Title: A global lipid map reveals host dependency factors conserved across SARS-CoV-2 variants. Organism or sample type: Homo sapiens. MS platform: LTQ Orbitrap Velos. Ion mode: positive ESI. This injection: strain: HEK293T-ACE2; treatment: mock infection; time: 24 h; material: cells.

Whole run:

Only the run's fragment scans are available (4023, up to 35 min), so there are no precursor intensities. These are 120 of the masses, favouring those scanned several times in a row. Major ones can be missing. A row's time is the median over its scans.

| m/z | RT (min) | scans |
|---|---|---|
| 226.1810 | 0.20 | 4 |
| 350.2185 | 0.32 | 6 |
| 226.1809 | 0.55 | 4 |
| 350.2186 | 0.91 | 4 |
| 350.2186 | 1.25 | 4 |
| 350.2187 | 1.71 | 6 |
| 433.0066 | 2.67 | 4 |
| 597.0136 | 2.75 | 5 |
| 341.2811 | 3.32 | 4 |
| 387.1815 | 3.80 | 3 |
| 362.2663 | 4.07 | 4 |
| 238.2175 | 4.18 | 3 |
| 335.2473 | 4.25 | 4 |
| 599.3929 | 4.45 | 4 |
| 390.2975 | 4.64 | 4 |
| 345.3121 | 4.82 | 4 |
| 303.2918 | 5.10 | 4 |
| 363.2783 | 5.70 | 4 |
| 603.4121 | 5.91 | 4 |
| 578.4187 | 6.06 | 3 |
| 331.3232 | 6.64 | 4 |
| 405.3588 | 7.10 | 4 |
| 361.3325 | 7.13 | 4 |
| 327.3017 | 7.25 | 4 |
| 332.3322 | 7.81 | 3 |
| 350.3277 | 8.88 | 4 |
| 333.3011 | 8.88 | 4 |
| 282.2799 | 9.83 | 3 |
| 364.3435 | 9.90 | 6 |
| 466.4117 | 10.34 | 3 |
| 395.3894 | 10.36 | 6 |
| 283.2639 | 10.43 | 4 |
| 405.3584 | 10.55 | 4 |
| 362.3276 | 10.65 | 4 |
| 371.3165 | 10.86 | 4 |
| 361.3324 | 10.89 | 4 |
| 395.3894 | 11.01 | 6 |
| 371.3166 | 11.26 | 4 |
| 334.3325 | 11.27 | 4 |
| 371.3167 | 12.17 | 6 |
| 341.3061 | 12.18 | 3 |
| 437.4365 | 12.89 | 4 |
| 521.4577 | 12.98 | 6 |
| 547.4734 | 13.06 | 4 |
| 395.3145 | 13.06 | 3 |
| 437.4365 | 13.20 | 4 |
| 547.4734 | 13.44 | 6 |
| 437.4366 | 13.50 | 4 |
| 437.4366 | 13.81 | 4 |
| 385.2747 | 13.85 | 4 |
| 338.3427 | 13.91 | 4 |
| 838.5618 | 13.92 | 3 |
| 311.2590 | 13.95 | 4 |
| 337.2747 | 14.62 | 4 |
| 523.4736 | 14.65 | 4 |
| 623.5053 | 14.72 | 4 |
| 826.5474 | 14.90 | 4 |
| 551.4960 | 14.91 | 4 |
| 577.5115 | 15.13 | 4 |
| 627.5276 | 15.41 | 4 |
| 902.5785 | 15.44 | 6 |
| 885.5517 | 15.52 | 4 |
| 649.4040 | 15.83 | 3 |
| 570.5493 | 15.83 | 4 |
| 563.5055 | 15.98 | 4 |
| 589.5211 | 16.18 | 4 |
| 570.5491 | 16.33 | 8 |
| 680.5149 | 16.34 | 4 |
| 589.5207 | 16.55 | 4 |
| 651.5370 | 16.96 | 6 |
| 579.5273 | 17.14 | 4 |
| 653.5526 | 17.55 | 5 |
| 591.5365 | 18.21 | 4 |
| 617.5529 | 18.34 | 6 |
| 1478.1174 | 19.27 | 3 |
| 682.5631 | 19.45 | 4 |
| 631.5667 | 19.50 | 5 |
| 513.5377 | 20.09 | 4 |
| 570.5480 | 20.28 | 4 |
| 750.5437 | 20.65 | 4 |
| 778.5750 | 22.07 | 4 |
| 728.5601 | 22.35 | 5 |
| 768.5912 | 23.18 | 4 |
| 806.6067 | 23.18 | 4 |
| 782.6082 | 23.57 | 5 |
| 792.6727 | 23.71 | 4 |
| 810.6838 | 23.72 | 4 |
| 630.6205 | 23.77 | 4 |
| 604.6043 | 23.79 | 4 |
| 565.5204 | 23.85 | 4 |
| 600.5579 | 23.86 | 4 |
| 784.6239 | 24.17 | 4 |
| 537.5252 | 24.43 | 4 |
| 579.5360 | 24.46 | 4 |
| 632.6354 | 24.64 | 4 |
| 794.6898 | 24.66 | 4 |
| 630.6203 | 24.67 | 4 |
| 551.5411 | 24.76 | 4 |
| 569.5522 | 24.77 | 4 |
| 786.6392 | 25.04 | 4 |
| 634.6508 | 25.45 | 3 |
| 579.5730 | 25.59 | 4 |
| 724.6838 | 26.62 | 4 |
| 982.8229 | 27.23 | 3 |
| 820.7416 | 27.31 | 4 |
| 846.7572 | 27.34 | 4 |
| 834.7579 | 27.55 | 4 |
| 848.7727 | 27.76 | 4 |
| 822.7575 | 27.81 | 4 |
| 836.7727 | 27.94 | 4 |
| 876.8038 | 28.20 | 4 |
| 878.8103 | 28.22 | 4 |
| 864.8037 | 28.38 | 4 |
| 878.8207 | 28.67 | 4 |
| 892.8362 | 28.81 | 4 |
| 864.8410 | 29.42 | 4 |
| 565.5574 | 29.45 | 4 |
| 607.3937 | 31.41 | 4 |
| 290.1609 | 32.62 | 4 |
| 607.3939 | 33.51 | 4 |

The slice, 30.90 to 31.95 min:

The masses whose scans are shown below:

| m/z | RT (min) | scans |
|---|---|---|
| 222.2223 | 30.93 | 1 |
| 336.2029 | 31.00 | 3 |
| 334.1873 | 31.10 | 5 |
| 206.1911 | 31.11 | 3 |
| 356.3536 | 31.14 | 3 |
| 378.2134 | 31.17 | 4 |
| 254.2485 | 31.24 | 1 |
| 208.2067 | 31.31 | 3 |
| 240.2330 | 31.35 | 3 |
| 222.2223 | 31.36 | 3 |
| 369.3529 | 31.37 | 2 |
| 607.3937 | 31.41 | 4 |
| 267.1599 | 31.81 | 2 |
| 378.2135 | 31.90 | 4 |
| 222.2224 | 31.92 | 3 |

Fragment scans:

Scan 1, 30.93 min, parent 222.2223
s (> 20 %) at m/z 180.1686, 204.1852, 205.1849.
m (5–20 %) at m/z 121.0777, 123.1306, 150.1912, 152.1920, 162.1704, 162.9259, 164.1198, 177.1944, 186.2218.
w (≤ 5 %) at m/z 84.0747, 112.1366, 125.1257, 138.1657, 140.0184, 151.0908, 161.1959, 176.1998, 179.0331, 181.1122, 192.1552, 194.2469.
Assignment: Tentative composition C15H28N+.

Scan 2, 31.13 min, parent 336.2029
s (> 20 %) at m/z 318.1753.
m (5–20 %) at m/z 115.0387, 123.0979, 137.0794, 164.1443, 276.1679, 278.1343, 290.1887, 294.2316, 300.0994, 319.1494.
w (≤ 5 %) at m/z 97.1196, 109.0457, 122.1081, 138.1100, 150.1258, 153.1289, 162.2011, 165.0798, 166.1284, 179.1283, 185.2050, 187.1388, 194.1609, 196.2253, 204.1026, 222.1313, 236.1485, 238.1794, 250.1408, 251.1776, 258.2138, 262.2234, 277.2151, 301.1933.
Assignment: By mass alone: 115.0387 C5H7O3+.

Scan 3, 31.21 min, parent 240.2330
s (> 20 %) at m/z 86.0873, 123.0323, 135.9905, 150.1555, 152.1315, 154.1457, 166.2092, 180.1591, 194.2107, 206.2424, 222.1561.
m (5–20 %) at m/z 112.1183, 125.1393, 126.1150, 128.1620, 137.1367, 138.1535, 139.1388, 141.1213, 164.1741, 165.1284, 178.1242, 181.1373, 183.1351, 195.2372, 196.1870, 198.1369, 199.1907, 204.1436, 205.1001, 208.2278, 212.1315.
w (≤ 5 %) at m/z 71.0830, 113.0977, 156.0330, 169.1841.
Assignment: Tentative composition C15H30NO+. Much of the strong signal is not assigned to this ion.

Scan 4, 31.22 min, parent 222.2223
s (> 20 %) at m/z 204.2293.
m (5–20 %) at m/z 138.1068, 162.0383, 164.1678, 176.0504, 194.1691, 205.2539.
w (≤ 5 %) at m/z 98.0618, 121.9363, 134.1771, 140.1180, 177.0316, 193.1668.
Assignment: Tentative composition C15H28N+. This scan alone may not settle the call. Much of the strong signal is not assigned to this ion.

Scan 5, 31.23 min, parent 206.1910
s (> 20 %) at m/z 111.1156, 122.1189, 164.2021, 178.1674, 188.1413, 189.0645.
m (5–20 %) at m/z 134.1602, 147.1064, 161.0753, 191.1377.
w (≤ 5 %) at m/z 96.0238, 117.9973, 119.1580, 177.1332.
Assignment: Tentative composition C14H24N+. This scan alone may not settle the call. Much of the strong signal is not assigned to this ion.

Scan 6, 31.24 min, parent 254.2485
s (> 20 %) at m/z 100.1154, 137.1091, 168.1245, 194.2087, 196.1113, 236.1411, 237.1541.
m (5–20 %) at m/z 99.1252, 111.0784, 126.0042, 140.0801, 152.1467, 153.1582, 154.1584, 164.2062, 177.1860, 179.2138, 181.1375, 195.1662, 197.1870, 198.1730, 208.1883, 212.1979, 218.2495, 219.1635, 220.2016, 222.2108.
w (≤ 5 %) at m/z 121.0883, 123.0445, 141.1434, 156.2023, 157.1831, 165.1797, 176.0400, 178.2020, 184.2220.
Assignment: Tentative composition C16H32NO+. Much of the strong signal is not assigned to this ion.

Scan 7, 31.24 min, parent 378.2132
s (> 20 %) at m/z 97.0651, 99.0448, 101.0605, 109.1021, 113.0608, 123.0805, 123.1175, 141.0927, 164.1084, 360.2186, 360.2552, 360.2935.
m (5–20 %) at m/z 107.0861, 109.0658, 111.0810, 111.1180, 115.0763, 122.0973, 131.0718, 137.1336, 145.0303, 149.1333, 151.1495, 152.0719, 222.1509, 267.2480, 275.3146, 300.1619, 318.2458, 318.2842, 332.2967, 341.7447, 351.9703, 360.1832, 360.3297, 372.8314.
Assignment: Tentative composition C17H32NO8+. This spectrum alone may not be enough to confirm it. Confidence 0.52.
Assigned peaks: 164.1084 C10H14NO+; 152.0719 C8H10NO2+; 151.1495 C11H19+; 149.1333 C11H17+; 137.1336 C10H17+; 123.1175 C9H15+; 123.0805 C8H11O+; 115.0763 C6H11O2+; 113.0608 C6H9O2+; 111.1180 C8H15+; 111.0810 C7H11O+; 109.1021 C8H13+; 109.0658 C7H9O+; 107.0861 C8H11+; 101.0605 C5H9O2+; 99.0448 C5H7O2+; 97.0651 C6H9O+

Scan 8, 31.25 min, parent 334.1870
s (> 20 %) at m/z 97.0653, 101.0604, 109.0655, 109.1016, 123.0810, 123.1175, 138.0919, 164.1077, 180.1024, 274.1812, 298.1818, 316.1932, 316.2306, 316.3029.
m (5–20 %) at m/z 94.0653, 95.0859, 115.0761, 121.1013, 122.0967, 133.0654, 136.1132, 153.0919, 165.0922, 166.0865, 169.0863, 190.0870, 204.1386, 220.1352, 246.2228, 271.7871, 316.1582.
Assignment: By mass alone: 136.1132 C9H14N+, 123.1175 C9H15+, 122.0967 C8H12N+, 121.1013 C9H13+, 115.0761 C6H11O2+, 109.1016 C8H13+, 109.0655 C7H9O+, 101.0604 C5H9O2+, 95.0859 C7H11+, 94.0653 C6H8N+.

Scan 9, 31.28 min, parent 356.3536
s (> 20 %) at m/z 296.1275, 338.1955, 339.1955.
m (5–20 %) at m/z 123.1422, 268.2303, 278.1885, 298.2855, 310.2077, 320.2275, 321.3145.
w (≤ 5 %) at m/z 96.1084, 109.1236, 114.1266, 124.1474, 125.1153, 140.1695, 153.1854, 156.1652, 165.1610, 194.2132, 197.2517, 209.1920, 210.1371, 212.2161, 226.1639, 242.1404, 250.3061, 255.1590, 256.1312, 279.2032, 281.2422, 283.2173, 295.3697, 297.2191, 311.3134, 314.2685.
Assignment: Tentative composition C22H46NO2+. Much of the strong signal is not assigned to this ion.

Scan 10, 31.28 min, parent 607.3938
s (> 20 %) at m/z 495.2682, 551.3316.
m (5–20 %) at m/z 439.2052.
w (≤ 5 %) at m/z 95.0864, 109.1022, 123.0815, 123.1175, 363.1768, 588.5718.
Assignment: Ion C38H56O4P+, likely [M+H]+ of C38H55O4P; structure open. Confidence 0.84.
Candidates for C38H55O4P [M+H]+, with the chance of each: CC(C)(C)c1ccc(OP(=O)(Oc2ccc(C(C)(C)C)cc2C(C)(C)C)Oc2ccc(C(C)(C)C)cc2C(C)(C)C)cc1 (in silico) 16%; (2-tert-butylphenyl) bis(2,4-ditert-butylphenyl) phosphate, CC(C)(C)c1ccc(OP(=O)(Oc2ccccc2C(C)(C)C)Oc2ccc(C(C)(C)C)cc2C(C)(C)C)c(C(C)(C)C)c1 4%; something else 80%
Assigned peaks: 551.3316 C34H48O4P+; 495.2682 C30H40O4P+; 439.2052 C26H32O4P+; 123.1175 C9H15+

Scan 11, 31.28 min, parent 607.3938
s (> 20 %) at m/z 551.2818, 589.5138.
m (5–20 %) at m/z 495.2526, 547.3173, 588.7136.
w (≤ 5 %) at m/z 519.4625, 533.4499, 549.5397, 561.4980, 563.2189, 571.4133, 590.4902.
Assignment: Tentative composition C38H56O4P+. This scan alone may not settle the call. Much of the strong signal is not assigned to this ion.

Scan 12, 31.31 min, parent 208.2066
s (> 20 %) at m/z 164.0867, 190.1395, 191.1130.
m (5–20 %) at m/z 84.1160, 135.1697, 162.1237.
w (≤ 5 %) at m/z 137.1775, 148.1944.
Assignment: Tentative composition C14H26N+. Much of the strong signal is not assigned to this ion.

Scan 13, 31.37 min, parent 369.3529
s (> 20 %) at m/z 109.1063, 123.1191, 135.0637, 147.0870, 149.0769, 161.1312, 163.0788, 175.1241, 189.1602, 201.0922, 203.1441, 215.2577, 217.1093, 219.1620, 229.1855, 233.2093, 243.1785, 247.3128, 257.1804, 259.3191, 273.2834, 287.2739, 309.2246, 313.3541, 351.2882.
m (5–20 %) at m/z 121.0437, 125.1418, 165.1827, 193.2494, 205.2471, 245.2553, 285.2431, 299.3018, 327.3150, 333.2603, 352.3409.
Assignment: Ion formula C27H45+; adduct and structure open. This scan alone may not settle the call. Much of the strong signal is not assigned to this ion.

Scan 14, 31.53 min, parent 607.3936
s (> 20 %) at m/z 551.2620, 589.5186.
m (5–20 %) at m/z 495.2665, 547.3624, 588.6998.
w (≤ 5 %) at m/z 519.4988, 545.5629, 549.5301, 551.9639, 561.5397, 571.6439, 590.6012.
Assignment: Tentative composition C38H56O4P+. This scan alone may not settle the call. Much of the strong signal is not assigned to this ion.

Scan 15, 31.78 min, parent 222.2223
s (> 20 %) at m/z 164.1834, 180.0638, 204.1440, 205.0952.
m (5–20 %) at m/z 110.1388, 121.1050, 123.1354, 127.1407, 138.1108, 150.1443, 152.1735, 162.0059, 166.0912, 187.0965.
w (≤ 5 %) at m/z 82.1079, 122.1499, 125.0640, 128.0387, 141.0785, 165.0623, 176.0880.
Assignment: Tentative composition C15H28N+. This scan alone may not settle the call. Much of the strong signal is not assigned to this ion.

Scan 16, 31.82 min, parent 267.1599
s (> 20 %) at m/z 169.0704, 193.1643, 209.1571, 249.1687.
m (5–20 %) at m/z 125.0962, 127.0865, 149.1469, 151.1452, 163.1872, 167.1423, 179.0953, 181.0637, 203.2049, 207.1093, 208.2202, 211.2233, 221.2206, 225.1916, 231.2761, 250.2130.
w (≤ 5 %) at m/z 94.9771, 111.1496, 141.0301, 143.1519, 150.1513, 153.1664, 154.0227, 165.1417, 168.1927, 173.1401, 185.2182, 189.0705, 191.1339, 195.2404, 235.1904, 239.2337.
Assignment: Ion formula C15H23O4+; adduct and structure open. This scan alone may not settle the call. Much of the strong signal is not assigned to this ion.

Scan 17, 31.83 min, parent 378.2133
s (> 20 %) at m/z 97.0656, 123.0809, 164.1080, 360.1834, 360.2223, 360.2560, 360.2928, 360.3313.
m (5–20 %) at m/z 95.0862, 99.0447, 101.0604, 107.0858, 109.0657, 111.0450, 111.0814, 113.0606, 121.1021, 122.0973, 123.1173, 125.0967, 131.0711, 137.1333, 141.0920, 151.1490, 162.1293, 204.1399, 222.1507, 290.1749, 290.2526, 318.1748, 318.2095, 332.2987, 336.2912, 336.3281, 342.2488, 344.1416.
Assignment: Tentative composition C17H32NO8+. This spectrum alone may not be enough to confirm it.

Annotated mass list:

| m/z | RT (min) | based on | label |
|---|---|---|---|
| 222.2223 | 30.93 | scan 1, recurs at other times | tentatively C15H28N+ (perhaps background, or a peak's tail) |
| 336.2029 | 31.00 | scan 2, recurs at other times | not assigned (perhaps background, or a peak's tail) |
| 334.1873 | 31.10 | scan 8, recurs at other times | not assigned (perhaps background, or a peak's tail) |
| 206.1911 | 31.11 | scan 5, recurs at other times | tentatively C14H24N+ (the spectrum may be mixed) (perhaps background, or a peak's tail) |
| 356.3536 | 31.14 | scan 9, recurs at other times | tentatively C22H46NO2+ (the spectrum may be mixed) (perhaps background, or a peak's tail) |
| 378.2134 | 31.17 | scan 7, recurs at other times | tentatively C17H32NO8+ (perhaps background, or a peak's tail) |
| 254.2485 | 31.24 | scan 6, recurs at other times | tentatively C16H32NO+ (the spectrum may be mixed) (perhaps background, or a peak's tail) |
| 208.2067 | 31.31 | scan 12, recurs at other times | tentatively C14H26N+ (the spectrum may be mixed) (perhaps background, or a peak's tail) |
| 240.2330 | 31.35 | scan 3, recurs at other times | tentatively C15H30NO+ (the spectrum may be mixed) (perhaps background, or a peak's tail) |
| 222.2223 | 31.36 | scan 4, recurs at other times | tentatively C15H28N+ (the spectrum may be mixed) (perhaps background, or a peak's tail) |
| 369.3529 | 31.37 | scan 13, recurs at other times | probably C27H45+ (the spectrum may be mixed) (perhaps background, or a peak's tail) |
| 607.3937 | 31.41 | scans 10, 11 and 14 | probably C38H55O4P [M+H]+ |
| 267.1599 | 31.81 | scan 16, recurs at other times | probably C15H23O4+ (the spectrum may be mixed) (perhaps background, or a peak's tail) |
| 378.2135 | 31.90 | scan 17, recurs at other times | tentatively C17H32NO8+ (perhaps background, or a peak's tail) |
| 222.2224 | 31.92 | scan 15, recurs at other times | tentatively C15H28N+ (the spectrum may be mixed) (perhaps background, or a peak's tail) |